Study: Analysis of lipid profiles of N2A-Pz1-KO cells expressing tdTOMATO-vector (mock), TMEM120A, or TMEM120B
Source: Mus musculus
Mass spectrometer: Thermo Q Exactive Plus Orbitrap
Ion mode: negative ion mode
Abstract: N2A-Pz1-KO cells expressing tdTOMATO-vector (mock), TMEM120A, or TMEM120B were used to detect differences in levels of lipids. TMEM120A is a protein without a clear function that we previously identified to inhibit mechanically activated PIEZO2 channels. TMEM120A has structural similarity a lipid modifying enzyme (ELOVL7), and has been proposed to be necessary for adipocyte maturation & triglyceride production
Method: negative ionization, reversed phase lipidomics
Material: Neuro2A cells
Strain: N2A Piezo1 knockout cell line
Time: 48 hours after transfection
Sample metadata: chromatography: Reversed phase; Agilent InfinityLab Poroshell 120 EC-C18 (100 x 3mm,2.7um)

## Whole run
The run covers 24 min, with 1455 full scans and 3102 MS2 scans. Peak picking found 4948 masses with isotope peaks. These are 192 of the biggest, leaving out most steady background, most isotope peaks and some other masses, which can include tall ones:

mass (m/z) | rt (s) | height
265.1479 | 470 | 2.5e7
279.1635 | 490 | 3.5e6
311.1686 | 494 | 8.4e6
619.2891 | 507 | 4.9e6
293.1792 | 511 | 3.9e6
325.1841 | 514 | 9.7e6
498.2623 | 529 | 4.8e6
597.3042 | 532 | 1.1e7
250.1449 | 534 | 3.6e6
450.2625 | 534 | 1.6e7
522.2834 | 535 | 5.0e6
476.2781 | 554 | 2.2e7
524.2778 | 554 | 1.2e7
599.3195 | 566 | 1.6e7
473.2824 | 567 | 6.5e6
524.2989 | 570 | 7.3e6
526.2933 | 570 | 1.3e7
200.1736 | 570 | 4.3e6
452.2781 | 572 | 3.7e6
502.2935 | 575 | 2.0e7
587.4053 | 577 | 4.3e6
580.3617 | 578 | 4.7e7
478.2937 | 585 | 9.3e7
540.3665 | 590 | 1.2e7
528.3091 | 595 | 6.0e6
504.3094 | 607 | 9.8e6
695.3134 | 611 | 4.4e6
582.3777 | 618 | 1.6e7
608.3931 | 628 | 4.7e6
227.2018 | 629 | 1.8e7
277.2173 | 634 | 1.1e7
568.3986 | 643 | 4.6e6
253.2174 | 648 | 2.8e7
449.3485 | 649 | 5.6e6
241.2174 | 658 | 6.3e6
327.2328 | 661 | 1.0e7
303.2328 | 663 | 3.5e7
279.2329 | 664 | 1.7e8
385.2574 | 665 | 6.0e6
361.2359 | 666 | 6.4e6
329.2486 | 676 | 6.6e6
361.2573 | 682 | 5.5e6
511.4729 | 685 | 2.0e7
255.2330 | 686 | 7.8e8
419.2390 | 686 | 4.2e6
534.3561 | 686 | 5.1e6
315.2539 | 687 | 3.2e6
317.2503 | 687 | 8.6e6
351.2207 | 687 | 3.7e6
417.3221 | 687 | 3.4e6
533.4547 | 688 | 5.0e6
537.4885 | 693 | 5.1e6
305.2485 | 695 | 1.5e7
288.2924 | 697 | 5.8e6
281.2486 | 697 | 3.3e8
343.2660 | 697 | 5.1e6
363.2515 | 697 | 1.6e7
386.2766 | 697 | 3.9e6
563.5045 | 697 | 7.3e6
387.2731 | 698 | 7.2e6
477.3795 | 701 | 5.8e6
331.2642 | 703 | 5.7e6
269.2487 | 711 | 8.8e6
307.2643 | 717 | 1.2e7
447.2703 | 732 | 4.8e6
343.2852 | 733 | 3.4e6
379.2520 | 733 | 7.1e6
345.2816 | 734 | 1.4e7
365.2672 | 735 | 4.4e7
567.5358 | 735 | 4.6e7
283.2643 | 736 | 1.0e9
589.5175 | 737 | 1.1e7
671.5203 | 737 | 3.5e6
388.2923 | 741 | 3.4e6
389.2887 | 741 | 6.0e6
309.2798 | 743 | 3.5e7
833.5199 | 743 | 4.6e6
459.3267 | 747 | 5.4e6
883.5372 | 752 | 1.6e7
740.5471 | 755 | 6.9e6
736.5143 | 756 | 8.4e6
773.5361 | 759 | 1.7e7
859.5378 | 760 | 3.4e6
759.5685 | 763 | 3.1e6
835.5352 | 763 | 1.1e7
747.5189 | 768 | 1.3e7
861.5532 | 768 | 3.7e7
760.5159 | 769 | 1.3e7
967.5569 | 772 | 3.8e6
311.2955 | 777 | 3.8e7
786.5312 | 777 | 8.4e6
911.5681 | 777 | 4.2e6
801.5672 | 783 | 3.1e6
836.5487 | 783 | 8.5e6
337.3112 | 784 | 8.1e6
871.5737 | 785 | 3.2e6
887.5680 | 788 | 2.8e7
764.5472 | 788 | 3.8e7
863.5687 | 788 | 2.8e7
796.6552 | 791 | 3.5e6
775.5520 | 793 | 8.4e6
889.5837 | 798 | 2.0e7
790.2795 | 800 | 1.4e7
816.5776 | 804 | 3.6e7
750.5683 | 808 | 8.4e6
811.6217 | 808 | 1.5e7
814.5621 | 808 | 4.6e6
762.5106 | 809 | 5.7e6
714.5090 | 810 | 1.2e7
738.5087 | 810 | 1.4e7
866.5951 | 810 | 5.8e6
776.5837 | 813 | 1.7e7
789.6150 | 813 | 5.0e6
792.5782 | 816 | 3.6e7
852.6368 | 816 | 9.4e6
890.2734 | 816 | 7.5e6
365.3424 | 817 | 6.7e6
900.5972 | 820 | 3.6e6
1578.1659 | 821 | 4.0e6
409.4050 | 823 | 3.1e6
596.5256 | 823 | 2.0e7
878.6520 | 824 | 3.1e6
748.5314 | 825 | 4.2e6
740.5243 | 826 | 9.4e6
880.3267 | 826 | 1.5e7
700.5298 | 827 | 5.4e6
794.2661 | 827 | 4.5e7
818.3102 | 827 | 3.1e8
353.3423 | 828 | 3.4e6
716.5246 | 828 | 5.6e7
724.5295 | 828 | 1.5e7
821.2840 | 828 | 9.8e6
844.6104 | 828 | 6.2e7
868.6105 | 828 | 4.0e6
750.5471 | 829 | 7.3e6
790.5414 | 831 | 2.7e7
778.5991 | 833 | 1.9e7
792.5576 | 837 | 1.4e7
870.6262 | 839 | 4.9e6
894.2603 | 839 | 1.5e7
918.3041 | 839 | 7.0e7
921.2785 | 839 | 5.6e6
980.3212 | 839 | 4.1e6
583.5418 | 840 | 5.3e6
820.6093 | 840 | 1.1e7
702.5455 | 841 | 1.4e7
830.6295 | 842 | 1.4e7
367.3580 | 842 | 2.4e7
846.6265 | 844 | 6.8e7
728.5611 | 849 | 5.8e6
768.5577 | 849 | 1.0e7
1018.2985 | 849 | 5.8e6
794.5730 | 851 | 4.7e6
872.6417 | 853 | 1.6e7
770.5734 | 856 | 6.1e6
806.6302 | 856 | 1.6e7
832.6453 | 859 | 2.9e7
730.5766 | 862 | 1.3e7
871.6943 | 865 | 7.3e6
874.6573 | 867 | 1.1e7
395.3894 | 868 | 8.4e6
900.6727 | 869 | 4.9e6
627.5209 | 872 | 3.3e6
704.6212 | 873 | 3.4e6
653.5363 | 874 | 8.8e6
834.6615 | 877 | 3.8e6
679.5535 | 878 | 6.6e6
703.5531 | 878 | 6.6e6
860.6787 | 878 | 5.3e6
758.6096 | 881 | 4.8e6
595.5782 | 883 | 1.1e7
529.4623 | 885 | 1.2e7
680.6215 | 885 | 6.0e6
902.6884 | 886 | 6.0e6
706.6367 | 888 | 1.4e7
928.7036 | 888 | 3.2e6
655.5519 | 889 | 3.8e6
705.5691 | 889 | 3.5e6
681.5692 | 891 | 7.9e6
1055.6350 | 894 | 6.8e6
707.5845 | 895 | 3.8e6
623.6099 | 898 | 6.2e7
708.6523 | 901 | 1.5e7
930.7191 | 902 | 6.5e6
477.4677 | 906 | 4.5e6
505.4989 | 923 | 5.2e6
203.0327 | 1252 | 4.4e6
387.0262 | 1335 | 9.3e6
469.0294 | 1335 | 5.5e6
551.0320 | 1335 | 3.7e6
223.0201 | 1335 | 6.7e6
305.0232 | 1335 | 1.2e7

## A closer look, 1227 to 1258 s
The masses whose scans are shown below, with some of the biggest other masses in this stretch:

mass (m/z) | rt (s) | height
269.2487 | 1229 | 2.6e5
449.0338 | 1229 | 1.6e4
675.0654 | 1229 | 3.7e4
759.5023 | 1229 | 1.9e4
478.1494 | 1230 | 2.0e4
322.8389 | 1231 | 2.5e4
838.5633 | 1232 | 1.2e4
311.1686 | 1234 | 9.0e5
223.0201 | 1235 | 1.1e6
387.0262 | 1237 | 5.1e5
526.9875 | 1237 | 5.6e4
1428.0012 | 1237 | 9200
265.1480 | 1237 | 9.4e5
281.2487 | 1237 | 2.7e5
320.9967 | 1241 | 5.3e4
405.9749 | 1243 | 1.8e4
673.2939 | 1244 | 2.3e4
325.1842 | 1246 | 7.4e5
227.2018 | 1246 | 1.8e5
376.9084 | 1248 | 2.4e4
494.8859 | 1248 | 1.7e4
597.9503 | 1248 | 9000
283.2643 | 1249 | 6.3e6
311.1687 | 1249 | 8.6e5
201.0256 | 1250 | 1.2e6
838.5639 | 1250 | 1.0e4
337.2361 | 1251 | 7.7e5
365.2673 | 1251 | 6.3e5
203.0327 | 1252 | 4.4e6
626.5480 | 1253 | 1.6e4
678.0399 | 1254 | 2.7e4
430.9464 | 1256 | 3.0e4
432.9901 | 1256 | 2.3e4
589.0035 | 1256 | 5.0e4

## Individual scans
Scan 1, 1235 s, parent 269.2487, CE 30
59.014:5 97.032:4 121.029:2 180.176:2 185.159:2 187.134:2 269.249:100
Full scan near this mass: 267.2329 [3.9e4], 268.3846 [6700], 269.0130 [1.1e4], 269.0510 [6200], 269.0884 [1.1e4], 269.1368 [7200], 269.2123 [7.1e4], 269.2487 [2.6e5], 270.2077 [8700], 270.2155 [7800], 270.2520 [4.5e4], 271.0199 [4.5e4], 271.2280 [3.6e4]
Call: Ion C17H33O2-, likely [M-H]- of C17H34O2; structure open.

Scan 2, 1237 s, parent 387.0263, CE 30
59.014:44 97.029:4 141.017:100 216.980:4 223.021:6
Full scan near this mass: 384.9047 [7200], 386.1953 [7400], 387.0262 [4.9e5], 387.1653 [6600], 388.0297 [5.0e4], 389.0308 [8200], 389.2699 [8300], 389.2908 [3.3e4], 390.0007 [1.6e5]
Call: Reads as salt cluster ion (C10H15O10Na4-). Estimated probability 0.86.

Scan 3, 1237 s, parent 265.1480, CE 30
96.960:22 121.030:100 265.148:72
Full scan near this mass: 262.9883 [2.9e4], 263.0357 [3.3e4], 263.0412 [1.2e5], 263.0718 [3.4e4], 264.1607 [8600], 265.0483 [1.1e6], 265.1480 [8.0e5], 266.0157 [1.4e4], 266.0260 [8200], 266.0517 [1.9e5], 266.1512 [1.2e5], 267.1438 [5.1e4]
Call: The ion is C12H25O4S-. The spectrum may be mixed.

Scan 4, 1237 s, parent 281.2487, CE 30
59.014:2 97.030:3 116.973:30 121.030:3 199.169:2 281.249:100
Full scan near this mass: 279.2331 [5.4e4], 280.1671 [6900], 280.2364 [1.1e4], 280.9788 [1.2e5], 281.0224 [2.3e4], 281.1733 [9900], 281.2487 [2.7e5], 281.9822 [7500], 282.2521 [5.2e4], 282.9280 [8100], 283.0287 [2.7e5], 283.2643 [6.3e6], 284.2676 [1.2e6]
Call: Ion formula probably C18H33O2-.

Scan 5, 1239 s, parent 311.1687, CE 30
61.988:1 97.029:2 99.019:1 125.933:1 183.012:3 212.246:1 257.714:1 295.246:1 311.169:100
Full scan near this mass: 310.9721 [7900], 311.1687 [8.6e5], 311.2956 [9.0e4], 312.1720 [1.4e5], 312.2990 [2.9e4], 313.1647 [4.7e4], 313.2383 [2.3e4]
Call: Ion formula probably C17H27O3S-. Estimated probability 0.59.
Peaks: m/z 311.169 C17H27O3S- precursor; m/z 183.012 C8H7O3S-; m/z 97.029 C5H5O2-

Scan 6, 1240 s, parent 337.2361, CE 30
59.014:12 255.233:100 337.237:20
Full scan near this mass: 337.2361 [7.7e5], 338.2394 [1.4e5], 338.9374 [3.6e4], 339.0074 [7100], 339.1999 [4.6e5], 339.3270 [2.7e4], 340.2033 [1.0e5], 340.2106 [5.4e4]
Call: Ion formula probably C18H34NaO4-. This ion alone may not settle the call. Estimated probability 0.63.
Peaks: m/z 337.237 C18H34NaO4- precursor; m/z 255.233 C16H31O2- (loss of C2H3NaO2); m/z 59.014 C2H3O2-

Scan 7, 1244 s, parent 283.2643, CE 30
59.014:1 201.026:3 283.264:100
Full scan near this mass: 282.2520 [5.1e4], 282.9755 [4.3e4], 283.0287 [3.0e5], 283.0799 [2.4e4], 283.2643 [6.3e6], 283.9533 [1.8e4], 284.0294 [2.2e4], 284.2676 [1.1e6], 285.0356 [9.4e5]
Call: The ion is C18H35O2-.

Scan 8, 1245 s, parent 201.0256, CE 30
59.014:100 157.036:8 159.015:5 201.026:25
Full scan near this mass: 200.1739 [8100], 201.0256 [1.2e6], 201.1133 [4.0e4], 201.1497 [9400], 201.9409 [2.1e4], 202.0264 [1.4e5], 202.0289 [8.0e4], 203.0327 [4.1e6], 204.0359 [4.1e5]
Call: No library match. Formula candidates: C5H5N4O5- 0.12.

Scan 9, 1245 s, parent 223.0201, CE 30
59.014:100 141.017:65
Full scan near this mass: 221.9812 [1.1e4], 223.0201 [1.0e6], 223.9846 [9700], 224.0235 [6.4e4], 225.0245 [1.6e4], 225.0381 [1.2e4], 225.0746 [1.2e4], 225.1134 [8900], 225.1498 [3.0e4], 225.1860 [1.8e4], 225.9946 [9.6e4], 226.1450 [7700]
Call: Reads as salt cluster ion (C6H9O6Na2-). Estimated probability 0.97.

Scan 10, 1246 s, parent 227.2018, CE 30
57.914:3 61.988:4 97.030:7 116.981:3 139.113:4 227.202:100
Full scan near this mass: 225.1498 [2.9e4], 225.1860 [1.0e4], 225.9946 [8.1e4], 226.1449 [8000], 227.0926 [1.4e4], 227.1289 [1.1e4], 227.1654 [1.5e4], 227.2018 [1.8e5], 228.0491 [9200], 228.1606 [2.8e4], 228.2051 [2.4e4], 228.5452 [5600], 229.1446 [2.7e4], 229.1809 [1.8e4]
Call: The ion is C14H27O2-.

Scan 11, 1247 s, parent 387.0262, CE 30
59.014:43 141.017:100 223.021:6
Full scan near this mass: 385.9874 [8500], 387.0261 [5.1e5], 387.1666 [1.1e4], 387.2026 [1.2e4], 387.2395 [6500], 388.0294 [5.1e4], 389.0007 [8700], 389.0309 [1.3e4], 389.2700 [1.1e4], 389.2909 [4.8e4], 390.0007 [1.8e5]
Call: Reads as salt cluster ion (C10H15O10Na4-). Estimated probability 0.86.

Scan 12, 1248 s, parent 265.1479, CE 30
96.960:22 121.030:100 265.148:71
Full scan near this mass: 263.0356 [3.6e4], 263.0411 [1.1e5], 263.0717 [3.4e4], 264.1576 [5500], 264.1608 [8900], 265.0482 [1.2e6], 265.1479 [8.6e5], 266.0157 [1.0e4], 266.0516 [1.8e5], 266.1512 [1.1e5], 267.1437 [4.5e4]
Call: The ion is C12H25O4S-. The spectrum may be mixed.

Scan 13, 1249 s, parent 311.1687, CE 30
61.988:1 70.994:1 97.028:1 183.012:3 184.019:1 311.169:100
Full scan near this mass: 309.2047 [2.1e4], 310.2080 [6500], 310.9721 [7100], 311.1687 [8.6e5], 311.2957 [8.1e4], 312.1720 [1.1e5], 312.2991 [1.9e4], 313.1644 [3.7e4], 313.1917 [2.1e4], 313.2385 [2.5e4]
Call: Ion formula probably C17H27O3S-. Estimated probability 0.71. Class: Benzene and substituted derivatives.
Peaks: m/z 311.169 C17H27O3S- precursor; m/z 184.019 C8H8O3S-•; m/z 183.012 C8H7O3S-; m/z 97.028 C5H5O2-

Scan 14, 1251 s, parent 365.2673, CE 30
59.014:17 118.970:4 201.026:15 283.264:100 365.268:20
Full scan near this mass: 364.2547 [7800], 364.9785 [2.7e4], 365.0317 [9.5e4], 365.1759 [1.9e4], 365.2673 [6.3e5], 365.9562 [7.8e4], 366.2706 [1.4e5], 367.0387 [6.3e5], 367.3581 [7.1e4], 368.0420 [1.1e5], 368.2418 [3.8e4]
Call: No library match. Formula candidates: C20H36F3O2- 0.09. Fragments with one fitting formula: 59.014 C2H3O2-.

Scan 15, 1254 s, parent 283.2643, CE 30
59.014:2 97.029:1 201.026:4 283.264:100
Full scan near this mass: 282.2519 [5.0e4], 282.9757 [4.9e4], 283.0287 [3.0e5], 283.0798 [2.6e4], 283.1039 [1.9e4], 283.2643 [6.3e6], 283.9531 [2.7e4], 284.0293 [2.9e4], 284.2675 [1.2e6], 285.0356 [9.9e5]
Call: The ion is C18H35O2-.

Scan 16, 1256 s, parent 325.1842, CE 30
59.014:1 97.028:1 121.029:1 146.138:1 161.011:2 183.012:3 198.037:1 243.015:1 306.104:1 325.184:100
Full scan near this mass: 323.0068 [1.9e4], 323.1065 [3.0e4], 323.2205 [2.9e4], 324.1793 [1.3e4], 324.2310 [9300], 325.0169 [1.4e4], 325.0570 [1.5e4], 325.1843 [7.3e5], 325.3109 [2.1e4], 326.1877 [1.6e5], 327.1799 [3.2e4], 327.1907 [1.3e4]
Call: Ion C18H29O3S-, likely [M-H]- of C18H30O3S; structure open. Estimated probability 0.94. Class: Benzene and substituted derivatives.
Peaks: m/z 325.184 C18H29O3S- precursor; m/z 198.037 C9H10O3S-•; m/z 183.012 C8H7O3S-; m/z 121.029 C7H5O2-; m/z 59.014 C2H3O2-

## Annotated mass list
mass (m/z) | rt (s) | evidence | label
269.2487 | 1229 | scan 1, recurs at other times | probably C17H34O2 [M-H]- (perhaps background, or a peak's tail)
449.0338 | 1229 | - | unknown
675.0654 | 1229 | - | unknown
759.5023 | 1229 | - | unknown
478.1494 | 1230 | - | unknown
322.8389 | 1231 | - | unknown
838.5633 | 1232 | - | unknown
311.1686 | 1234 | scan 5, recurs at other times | tentatively C17H27O3S- (perhaps background, or a peak's tail)
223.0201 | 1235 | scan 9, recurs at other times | probably a salt cluster ion (perhaps background, or a peak's tail)
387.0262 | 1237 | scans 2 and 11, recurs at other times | probably a salt cluster ion (perhaps background, or a peak's tail)
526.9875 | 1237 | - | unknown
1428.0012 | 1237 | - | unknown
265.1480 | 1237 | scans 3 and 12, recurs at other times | probably C12H25O4S- (the spectrum may be mixed) (perhaps background, or a peak's tail)
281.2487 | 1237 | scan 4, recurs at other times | tentatively C18H33O2- (perhaps background, or a peak's tail)
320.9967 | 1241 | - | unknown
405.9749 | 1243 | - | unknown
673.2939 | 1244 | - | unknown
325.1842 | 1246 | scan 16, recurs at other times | probably C18H30O3S [M-H]- (perhaps background, or a peak's tail)
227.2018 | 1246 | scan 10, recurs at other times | probably C14H27O2- (perhaps background, or a peak's tail)
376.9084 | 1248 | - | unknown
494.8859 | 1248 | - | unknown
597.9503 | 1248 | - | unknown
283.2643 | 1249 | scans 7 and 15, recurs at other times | probably C18H35O2- (perhaps background, or a peak's tail)
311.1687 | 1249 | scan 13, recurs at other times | tentatively C17H27O3S- (perhaps background, or a peak's tail)
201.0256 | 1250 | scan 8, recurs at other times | unknown (perhaps background, or a peak's tail)
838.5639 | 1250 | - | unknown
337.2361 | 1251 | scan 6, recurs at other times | tentatively C18H34NaO4- (perhaps background, or a peak's tail)
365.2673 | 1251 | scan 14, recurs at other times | unknown (perhaps background, or a peak's tail)
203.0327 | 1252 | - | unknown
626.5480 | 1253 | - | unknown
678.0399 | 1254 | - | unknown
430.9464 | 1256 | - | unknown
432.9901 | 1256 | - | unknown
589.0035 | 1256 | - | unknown